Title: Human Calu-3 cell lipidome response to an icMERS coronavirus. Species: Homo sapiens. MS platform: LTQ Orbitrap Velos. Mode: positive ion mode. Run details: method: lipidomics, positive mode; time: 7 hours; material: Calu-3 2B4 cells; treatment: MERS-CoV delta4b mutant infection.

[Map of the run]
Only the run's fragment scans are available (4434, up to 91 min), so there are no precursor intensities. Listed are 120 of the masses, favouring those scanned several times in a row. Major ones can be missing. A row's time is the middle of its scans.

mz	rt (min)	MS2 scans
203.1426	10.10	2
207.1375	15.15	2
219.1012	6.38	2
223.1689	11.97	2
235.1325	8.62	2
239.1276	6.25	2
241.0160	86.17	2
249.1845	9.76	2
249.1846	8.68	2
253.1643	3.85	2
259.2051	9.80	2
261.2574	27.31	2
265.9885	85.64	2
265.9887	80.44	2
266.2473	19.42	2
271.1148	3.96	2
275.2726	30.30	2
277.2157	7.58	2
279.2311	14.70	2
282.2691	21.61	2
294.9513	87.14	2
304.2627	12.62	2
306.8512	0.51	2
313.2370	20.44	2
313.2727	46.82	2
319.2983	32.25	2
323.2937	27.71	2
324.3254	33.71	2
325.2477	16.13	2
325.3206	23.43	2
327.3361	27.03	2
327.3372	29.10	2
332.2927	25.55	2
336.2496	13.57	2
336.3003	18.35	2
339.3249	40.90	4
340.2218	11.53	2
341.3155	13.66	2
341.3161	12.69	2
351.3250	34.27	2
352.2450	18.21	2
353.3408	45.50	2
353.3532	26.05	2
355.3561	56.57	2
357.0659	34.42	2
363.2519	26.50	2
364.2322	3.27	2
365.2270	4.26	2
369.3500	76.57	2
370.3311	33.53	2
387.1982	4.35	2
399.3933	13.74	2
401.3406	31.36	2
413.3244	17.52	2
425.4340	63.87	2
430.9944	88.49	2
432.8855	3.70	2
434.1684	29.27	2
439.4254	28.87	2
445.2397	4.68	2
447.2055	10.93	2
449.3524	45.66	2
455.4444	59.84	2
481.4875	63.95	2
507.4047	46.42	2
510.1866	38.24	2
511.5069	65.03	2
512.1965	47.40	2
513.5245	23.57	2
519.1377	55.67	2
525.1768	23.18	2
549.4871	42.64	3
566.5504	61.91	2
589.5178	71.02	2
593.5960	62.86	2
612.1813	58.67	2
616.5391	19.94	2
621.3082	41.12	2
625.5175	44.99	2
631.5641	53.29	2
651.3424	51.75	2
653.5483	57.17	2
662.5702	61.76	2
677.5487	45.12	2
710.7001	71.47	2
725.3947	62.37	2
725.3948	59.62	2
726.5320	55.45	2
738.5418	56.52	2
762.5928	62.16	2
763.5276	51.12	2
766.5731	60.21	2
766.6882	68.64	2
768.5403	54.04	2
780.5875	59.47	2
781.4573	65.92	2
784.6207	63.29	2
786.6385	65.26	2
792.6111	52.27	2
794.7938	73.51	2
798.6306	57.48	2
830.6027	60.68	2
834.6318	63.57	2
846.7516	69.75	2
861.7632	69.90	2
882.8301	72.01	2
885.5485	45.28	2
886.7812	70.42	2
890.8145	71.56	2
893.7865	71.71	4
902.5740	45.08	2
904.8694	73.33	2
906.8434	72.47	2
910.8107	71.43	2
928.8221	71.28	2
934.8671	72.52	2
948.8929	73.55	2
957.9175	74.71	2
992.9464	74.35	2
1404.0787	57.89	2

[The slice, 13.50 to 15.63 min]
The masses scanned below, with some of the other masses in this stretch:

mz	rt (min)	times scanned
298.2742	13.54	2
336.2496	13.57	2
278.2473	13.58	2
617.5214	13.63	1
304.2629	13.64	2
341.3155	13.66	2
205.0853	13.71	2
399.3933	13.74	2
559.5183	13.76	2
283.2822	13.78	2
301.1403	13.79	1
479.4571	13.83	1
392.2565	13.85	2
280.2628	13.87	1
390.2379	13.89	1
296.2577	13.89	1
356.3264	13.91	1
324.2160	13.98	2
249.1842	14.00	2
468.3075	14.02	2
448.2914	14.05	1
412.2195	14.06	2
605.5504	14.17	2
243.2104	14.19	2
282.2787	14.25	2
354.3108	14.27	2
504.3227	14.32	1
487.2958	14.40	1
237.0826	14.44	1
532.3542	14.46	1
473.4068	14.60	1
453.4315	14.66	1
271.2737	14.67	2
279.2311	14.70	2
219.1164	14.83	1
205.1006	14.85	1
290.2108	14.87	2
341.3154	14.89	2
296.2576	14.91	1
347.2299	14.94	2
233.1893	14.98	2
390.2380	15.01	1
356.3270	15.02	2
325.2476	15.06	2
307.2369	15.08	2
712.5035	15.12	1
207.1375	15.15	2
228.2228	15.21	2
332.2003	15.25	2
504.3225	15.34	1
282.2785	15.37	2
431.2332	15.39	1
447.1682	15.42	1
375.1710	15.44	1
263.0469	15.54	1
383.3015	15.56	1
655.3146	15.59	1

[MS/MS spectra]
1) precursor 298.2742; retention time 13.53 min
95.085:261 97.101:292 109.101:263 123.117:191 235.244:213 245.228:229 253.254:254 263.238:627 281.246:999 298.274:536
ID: Ion formula probably C18H36NO2+.

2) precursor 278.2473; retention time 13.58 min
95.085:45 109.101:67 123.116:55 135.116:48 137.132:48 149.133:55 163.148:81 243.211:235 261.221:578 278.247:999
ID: Composition C18H32NO+; not identified further. (p = 0.99).
Fragment ions:
  95.085 C7H11+
  109.101 C8H13+
  123.116 C9H15+
  135.116 C10H15+
  137.132 C10H17+
  149.133 C11H17+
  163.148 C12H19+
  243.211 C18H27+ (H2O + NH3 lost)
  261.221 C18H29O+ (NH3 lost)
  278.247 C18H32NO+ (precursor)

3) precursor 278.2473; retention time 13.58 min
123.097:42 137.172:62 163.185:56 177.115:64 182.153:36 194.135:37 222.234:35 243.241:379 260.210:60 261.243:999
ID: Composition C18H32NO+; not identified further. This scan alone may not settle the call.

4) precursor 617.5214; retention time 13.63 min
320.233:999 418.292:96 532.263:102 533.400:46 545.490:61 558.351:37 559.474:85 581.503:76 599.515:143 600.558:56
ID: Ion formula probably C36H70N2NaO4+. This ion alone may not settle the call. (p = 0.73).
Fragment ions:
  418.292 C23H41NNaO4+

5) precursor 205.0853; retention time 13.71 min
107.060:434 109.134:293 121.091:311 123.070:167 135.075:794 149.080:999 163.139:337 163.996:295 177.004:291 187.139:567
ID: Composition C12H13O3+; not identified further. This scan alone may not settle the call. Some main peaks are unassigned, so the spectrum may be mixed.

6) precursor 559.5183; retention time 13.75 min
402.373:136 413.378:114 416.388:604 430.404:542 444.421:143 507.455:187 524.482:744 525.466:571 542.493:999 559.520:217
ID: Ion formula probably C36H67N2O2+. (p = 0.81).
Fragment ions:
  402.373 C27H48NO+
  413.378 C29H49O+
  416.388 C28H50NO+
  430.404 C29H52NO+
  444.421 C30H54NO+
  524.482 C36H62NO+ (H2O + NH3 lost)
  542.493 C36H64NO2+ (NH3 lost)
  559.520 C36H67N2O2+ (precursor)

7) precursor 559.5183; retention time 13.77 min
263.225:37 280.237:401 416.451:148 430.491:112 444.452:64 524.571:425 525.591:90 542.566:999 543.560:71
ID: Ion formula probably C36H67N2O2+. This scan alone may not settle the call. Some main peaks are unassigned, so the spectrum may be mixed.

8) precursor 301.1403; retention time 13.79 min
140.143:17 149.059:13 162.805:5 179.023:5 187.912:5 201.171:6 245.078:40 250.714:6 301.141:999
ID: Ion formula probably C16H22NaO4+. (p = 0.80).
Fragment ions:
  149.059 C9H9O2+
  245.078 C12H14NaO4+ (C4H8 lost)
  301.141 C16H22NaO4+ (precursor)
Possible structures for C16H22O4 [M+Na]+ (probability):
  11% ditert-butyl benzene-1,4-dicarboxylate, CC(C)(C)OC(=O)c1ccc(C(=O)OC(C)(C)C)cc1
  89% other

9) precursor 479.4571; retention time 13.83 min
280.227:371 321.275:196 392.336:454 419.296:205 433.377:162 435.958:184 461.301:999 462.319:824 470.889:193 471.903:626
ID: Ion formula probably C30H59N2O2+. This scan alone may not settle the call. Some main peaks are unassigned, so the spectrum may be mixed.

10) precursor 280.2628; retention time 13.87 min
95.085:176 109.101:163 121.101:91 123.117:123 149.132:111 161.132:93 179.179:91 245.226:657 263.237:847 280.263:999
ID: Tentatively the lipid FA 18:2 amide (C18H33NO, [M+H]+). (p = 0.69).
Fragment ions:
  95.085 C7H11+
  109.101 C8H13+
  121.101 C9H13+
  123.117 C9H15+
  149.132 C11H17+
  179.179 C13H23+
  245.226 C18H29+ (H2O + NH3 lost)
  263.237 C18H31O+ (NH3 lost)
  280.263 C18H34NO+ (precursor)

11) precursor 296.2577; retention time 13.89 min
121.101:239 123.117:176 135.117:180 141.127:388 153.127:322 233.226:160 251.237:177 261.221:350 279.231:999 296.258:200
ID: Composition C18H34NO2+; not identified further. (p = 0.99).
Fragment ions:
  121.101 C9H13+
  123.117 C9H15+
  135.117 C10H15+
  141.127 C9H17O+
  153.127 C10H17O+
  233.226 C17H29+ (CH5NO2 lost)
  251.237 C17H31O+ (CH3NO lost)
  261.221 C18H29O+ (H2O + NH3 lost)
  279.231 C18H31O2+ (NH3 lost)
  296.258 C18H34NO2+ (precursor)

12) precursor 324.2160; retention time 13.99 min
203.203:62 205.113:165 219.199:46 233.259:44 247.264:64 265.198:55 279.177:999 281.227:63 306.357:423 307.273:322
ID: Ion formula probably C18H30NO4+. Some main peaks are unassigned, so the spectrum may be mixed.

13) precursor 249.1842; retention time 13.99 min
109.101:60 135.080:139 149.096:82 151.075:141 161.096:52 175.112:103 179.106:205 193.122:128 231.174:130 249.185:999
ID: Likely formula C16H24O2 ([M+H]+, ion C16H25O2+). (p = 0.96).
Fragment ions:
  109.101 C8H13+
  135.080 C9H11O+
  149.096 C10H13O+
  151.075 C9H11O2+ (C7H14 lost)
  161.096 C11H13O+ (C5H12O lost)
  175.112 C12H15O+ (C4H10O lost)
  179.106 C11H15O2+ (C5H10 lost)
  193.122 C12H17O2+ (C4H8 lost)
  231.174 C16H23O+ (H2O lost)
  249.185 C16H25O2+ (precursor)

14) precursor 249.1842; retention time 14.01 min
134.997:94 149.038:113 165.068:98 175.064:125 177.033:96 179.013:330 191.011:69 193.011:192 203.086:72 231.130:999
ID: Composition C16H25O2+; not identified further. This scan alone may not settle the call. Some main peaks are unassigned, so the spectrum may be mixed.

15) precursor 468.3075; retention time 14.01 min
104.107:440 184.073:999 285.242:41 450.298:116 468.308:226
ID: lysophosphatidylcholine; LPC 14:0; C22H46NO7P; [M+H]+. Branching and the place of the chain on the backbone are not determined.
Fragment ions:
  104.107 C5H14NO+
  184.073 C5H15NO4P+
  285.242 C17H33O3+
  450.298 C22H45NO6P+ (H2O lost)
  468.308 C22H47NO7P+ (precursor)

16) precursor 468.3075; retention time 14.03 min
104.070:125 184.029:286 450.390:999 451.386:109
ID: Composition C22H47NO7P+; not identified further. This scan alone may not settle the call. Some main peaks are unassigned, so the spectrum may be mixed.

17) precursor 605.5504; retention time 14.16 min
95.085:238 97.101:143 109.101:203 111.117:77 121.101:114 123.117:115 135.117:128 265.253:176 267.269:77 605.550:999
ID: Likely formula C39H74O5 ([M+H-H2O]+, ion C39H73O4+). (p = 0.92). Class: Glycerolipids.
Fragment ions:
  95.085 C7H11+
  97.101 C7H13+
  109.101 C8H13+
  111.117 C8H15+
  121.101 C9H13+
  123.117 C9H15+
  135.117 C10H15+
  265.253 C18H33O+
  267.269 C18H35O+
  605.550 C39H73O4+ (precursor)

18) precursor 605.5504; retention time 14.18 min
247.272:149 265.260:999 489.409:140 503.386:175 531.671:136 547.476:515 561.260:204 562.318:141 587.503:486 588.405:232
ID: Composition C39H73O4+; not identified further. This scan alone may not settle the call.

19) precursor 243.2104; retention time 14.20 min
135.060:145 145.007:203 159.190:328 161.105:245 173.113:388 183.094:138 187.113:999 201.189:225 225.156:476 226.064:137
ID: Composition C18H27+; not identified further. This scan alone may not settle the call. Some main peaks are unassigned, so the spectrum may be mixed.

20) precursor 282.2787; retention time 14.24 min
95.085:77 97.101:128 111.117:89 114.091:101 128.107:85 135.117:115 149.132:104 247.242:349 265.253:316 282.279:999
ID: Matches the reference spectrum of FA 18:1 amide: C18H35NO, ion [M+H]+. Belongs to fatty acid amide.
Fragment ions:
  95.085 C7H11+
  97.101 C7H13+
  111.117 C8H15+
  114.091 C6H12NO+
  128.107 C7H14NO+
  135.117 C10H15+
  149.132 C11H17+
  247.242 C18H31+ (H2O + NH3 lost)
  265.253 C18H33O+ (NH3 lost)
  282.279 C18H36NO+ (precursor)

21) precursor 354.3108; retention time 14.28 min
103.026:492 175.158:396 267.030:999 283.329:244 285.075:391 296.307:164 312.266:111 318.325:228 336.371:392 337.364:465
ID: Likely siloxane background ion. This scan alone may not settle the call. (p = 0.93)

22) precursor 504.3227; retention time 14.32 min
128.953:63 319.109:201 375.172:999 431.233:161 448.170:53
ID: Likely formula C29H43O4P ([M+NH4]+, ion C29H47NO4P+). (p = 0.72).
Fragment ions:
  319.109 C17H20O4P+
  375.172 C21H28O4P+
  431.233 C25H36O4P+ (C4H11N lost)
Possible structures for C29H43O4P [M+NH4]+ (probability):
  36% CC(C)(C)c1cc2c(c(C(C)(C)C)c1)OP(=O)(O)Oc1c(cc(C(C)(C)C)cc1C(C)(C)C)C2
  64% other

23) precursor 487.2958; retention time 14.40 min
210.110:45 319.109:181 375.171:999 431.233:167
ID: Tentatively CC(C)(C)c1cc2c(c(C(C)(C)C)c1)OP(=O)(O)Oc1c(cc(C(C)(C)C)cc1C(C)(C)C)C2 (C29H43O4P, [M+H]+). (p = 0.52). Class: Organic phosphoric acids and derivatives.
Fragment ions:
  319.109 C17H20O4P+
  375.171 C21H28O4P+
  431.233 C25H36O4P+ (C4H8 lost)
Possible structures for C29H43O4P [M+H]+ (probability):
  52% CC(C)(C)c1cc2c(c(C(C)(C)C)c1)OP(=O)(O)Oc1c(cc(C(C)(C)C)cc1C(C)(C)C)C2
  4% CC(C)(C)c1ccc2c(C(C)(C)C)c1Cc1c(C(C)(C)C)ccc(c1C(C)(C)C)OP(=O)(O)O2
  4% COP1(=O)Oc2c(cc(C(C)(C)C)cc2C(C)(C)C)-c2cc(C(C)(C)C)cc(C(C)(C)C)c2O1
  4% CC(C)(C)c1cc2c(c(C(C)(C)C)c1)Cc1c(cc(C(C)(C)C)cc1C(C)(C)C)OP(=O)(O)O2
  36% other

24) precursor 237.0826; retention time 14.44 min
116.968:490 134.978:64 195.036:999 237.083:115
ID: Likely inorganic or metal-containing ion. (p = 0.93)

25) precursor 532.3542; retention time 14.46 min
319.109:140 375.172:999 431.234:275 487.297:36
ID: Ranked ion formulas (unconfirmed): C31H51NO4P+ 0.27. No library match.

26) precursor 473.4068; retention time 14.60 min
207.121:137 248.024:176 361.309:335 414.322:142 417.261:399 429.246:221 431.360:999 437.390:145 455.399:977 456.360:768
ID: Composition C28H54N2NaO2+; not identified further. This ion alone may not settle the call.

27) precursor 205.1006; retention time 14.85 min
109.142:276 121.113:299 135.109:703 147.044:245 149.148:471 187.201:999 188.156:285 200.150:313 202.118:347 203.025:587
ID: No formula scored well. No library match.

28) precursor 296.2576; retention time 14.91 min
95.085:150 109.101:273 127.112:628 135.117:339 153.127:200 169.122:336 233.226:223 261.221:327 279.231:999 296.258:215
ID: Composition C18H34NO2+; not identified further. (p = 0.98).
Fragment ions:
  95.085 C7H11+
  109.101 C8H13+
  127.112 C8H15O+
  135.117 C10H15+
  153.127 C10H17O+
  169.122 C10H17O2+
  233.226 C17H29+ (CH5NO2 lost)
  261.221 C18H29O+ (H2O + NH3 lost)
  279.231 C18H31O2+ (NH3 lost)
  296.258 C18H34NO2+ (precursor)

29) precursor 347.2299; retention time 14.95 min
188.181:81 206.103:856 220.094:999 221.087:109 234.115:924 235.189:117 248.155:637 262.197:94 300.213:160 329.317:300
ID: Ion formula probably C18H32N2NaO3+. This ion alone may not settle the call.

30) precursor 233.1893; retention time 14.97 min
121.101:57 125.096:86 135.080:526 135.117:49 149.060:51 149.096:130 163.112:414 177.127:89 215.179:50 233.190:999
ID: Composition C16H25O+; not identified further. (p = 1.00).
Fragment ions:
  121.101 C9H13+
  125.096 C8H13O+
  135.080 C9H11O+ (C7H14 lost)
  135.117 C10H15+ (C6H10O lost)
  149.096 C10H13O+ (C6H12 lost)
  163.112 C11H15O+ (C5H10 lost)
  177.127 C12H17O+ (C4H8 lost)
  215.179 C16H23+ (H2O lost)
  233.190 C16H25O+ (precursor)

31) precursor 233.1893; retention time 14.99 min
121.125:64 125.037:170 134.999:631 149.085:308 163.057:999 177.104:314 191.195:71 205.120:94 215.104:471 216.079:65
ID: Composition C16H25O+; not identified further. This scan alone may not settle the call. Some main peaks are unassigned, so the spectrum may be mixed.

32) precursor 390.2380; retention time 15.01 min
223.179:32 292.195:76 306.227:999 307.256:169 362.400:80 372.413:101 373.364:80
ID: Ion formula probably C21H32N3O4+. This scan alone may not settle the call. Some main peaks are unassigned, so the spectrum may be mixed.

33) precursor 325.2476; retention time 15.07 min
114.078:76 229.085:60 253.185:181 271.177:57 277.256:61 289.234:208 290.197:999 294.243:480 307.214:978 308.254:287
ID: Ion formula probably C18H33N2O3+. This scan alone may not settle the call.

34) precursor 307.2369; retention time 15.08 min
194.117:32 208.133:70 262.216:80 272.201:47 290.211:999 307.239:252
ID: Composition C18H31N2O2+; not identified further. (p = 0.97).
Fragment ions:
  208.133 C12H18NO2+ (C6H13N lost)
  262.216 C17H28NO+ (CH3NO lost)
  272.201 C18H26NO+ (H2O + NH3 lost)
  290.211 C18H28NO2+ (NH3 lost)
  307.239 C18H31N2O2+ (precursor)

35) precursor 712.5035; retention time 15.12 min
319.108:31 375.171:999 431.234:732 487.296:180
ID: Ranked ion formulas (unconfirmed): C45H66N3O4+ 0.23. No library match.

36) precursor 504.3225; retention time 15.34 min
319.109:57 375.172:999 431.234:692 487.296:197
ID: Ion formula probably C29H47NO4P+. (p = 0.59).
Fragment ions:
  319.109 C17H20O4P+
  375.172 C21H28O4P+
  431.234 C25H36O4P+ (C4H11N lost)
  487.296 C29H44O4P+ (NH3 lost)
Possible structures for C29H43O4P [M+NH4]+ (probability):
  47% CC(C)(C)c1cc2c(c(C(C)(C)C)c1)OP(=O)(O)Oc1c(cc(C(C)(C)C)cc1C(C)(C)C)C2
  53% other

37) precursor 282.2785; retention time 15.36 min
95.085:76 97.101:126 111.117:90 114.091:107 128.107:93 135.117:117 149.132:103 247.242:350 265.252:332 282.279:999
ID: C18H35NO, seen as [M+H]+: FA 18:1 amide. The chain is known only by its carbons and double bonds. Compound class: fatty acid amide.
Fragment ions:
  95.085 C7H11+
  97.101 C7H13+
  111.117 C8H15+
  114.091 C6H12NO+
  128.107 C7H14NO+
  135.117 C10H15+
  149.132 C11H17+
  247.242 C18H31+ (H2O + NH3 lost)
  265.252 C18H33O+ (NH3 lost)
  282.279 C18H36NO+ (precursor)

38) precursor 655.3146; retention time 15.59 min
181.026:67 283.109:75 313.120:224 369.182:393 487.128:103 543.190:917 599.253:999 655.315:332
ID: Precursor loses C4H8 to 599.253. Ranked ion formulas (unconfirmed): C40H44N2NaO5+ 0.20. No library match.

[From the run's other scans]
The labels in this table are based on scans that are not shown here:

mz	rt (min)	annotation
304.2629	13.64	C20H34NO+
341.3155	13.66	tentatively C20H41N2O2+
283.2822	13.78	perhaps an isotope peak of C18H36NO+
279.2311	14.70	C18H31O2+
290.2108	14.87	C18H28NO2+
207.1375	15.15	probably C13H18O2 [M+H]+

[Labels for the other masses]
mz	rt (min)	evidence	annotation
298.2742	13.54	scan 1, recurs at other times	tentatively C18H36NO2+ (perhaps background, or a peak's tail)
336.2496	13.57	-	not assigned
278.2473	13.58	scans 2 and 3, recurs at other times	C18H32NO+ (perhaps background, or a peak's tail)
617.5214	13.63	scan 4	tentatively C36H70N2NaO4+
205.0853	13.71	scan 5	probably C12H13O3+ (the spectrum may be mixed)
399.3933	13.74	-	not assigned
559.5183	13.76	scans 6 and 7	tentatively C36H67N2O2+
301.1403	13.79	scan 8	tentatively C16H22NaO4+
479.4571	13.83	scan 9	tentatively C30H59N2O2+ (the spectrum may be mixed)
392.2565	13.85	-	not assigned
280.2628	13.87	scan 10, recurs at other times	tentatively FA 18:2 amide, C18H33NO [M+H]+ (perhaps background, or a peak's tail)
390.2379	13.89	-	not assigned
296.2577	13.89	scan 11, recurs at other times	C18H34NO2+ (perhaps background, or a peak's tail)
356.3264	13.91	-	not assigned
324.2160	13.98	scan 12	tentatively C18H30NO4+ (the spectrum may be mixed)
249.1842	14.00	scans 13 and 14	probably C16H24O2 [M+H]+
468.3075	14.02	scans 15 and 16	LPC 14:0, C22H46NO7P [M+H]+
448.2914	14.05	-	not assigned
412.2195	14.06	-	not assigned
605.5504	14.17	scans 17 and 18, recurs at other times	probably C39H74O5 [M+H-H2O]+ (perhaps background, or a peak's tail)
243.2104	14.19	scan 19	probably C18H27+ (the spectrum may be mixed)
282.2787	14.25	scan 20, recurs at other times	putatively FA 18:1 amide, C18H35NO [M+H]+, usually a lab contaminant (perhaps background, or a peak's tail)
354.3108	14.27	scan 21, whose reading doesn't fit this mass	not assigned
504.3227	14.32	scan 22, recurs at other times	probably C29H43O4P [M+NH4]+ (perhaps background, or a peak's tail)
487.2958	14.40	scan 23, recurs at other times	tentatively CC(C)(C)c1cc2c(c(C(C)(C)C)c1)OP(=O)(O)Oc1c(cc(C(C)(C)C)cc1C(C)(C)C)C2, C29H43O4P [M+H]+, usually a lab contaminant (perhaps background, or a peak's tail)
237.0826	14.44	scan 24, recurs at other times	probably an inorganic or metal-containing ion (perhaps background, or a peak's tail)
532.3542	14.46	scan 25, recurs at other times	not assigned (perhaps background, or a peak's tail)
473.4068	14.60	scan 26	probably C28H54N2NaO2+
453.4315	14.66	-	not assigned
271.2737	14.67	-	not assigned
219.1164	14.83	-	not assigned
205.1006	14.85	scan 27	not assigned
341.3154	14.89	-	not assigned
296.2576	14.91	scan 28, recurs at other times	C18H34NO2+ (perhaps background, or a peak's tail)
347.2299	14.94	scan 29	tentatively C18H32N2NaO3+
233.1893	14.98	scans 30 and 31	C16H25O+
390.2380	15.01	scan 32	tentatively C21H32N3O4+ (the spectrum may be mixed)
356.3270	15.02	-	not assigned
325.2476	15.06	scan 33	tentatively C18H33N2O3+
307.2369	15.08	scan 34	C18H31N2O2+
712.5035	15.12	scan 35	not assigned
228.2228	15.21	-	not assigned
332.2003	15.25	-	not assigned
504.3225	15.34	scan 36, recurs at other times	tentatively C29H47NO4P+ (perhaps background, or a peak's tail)
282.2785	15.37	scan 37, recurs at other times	putatively FA 18:1 amide, C18H35NO [M+H]+, usually a lab contaminant (perhaps background, or a peak's tail)
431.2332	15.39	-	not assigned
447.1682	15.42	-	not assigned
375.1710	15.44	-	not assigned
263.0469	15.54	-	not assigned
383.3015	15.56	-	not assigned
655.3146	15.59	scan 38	not assigned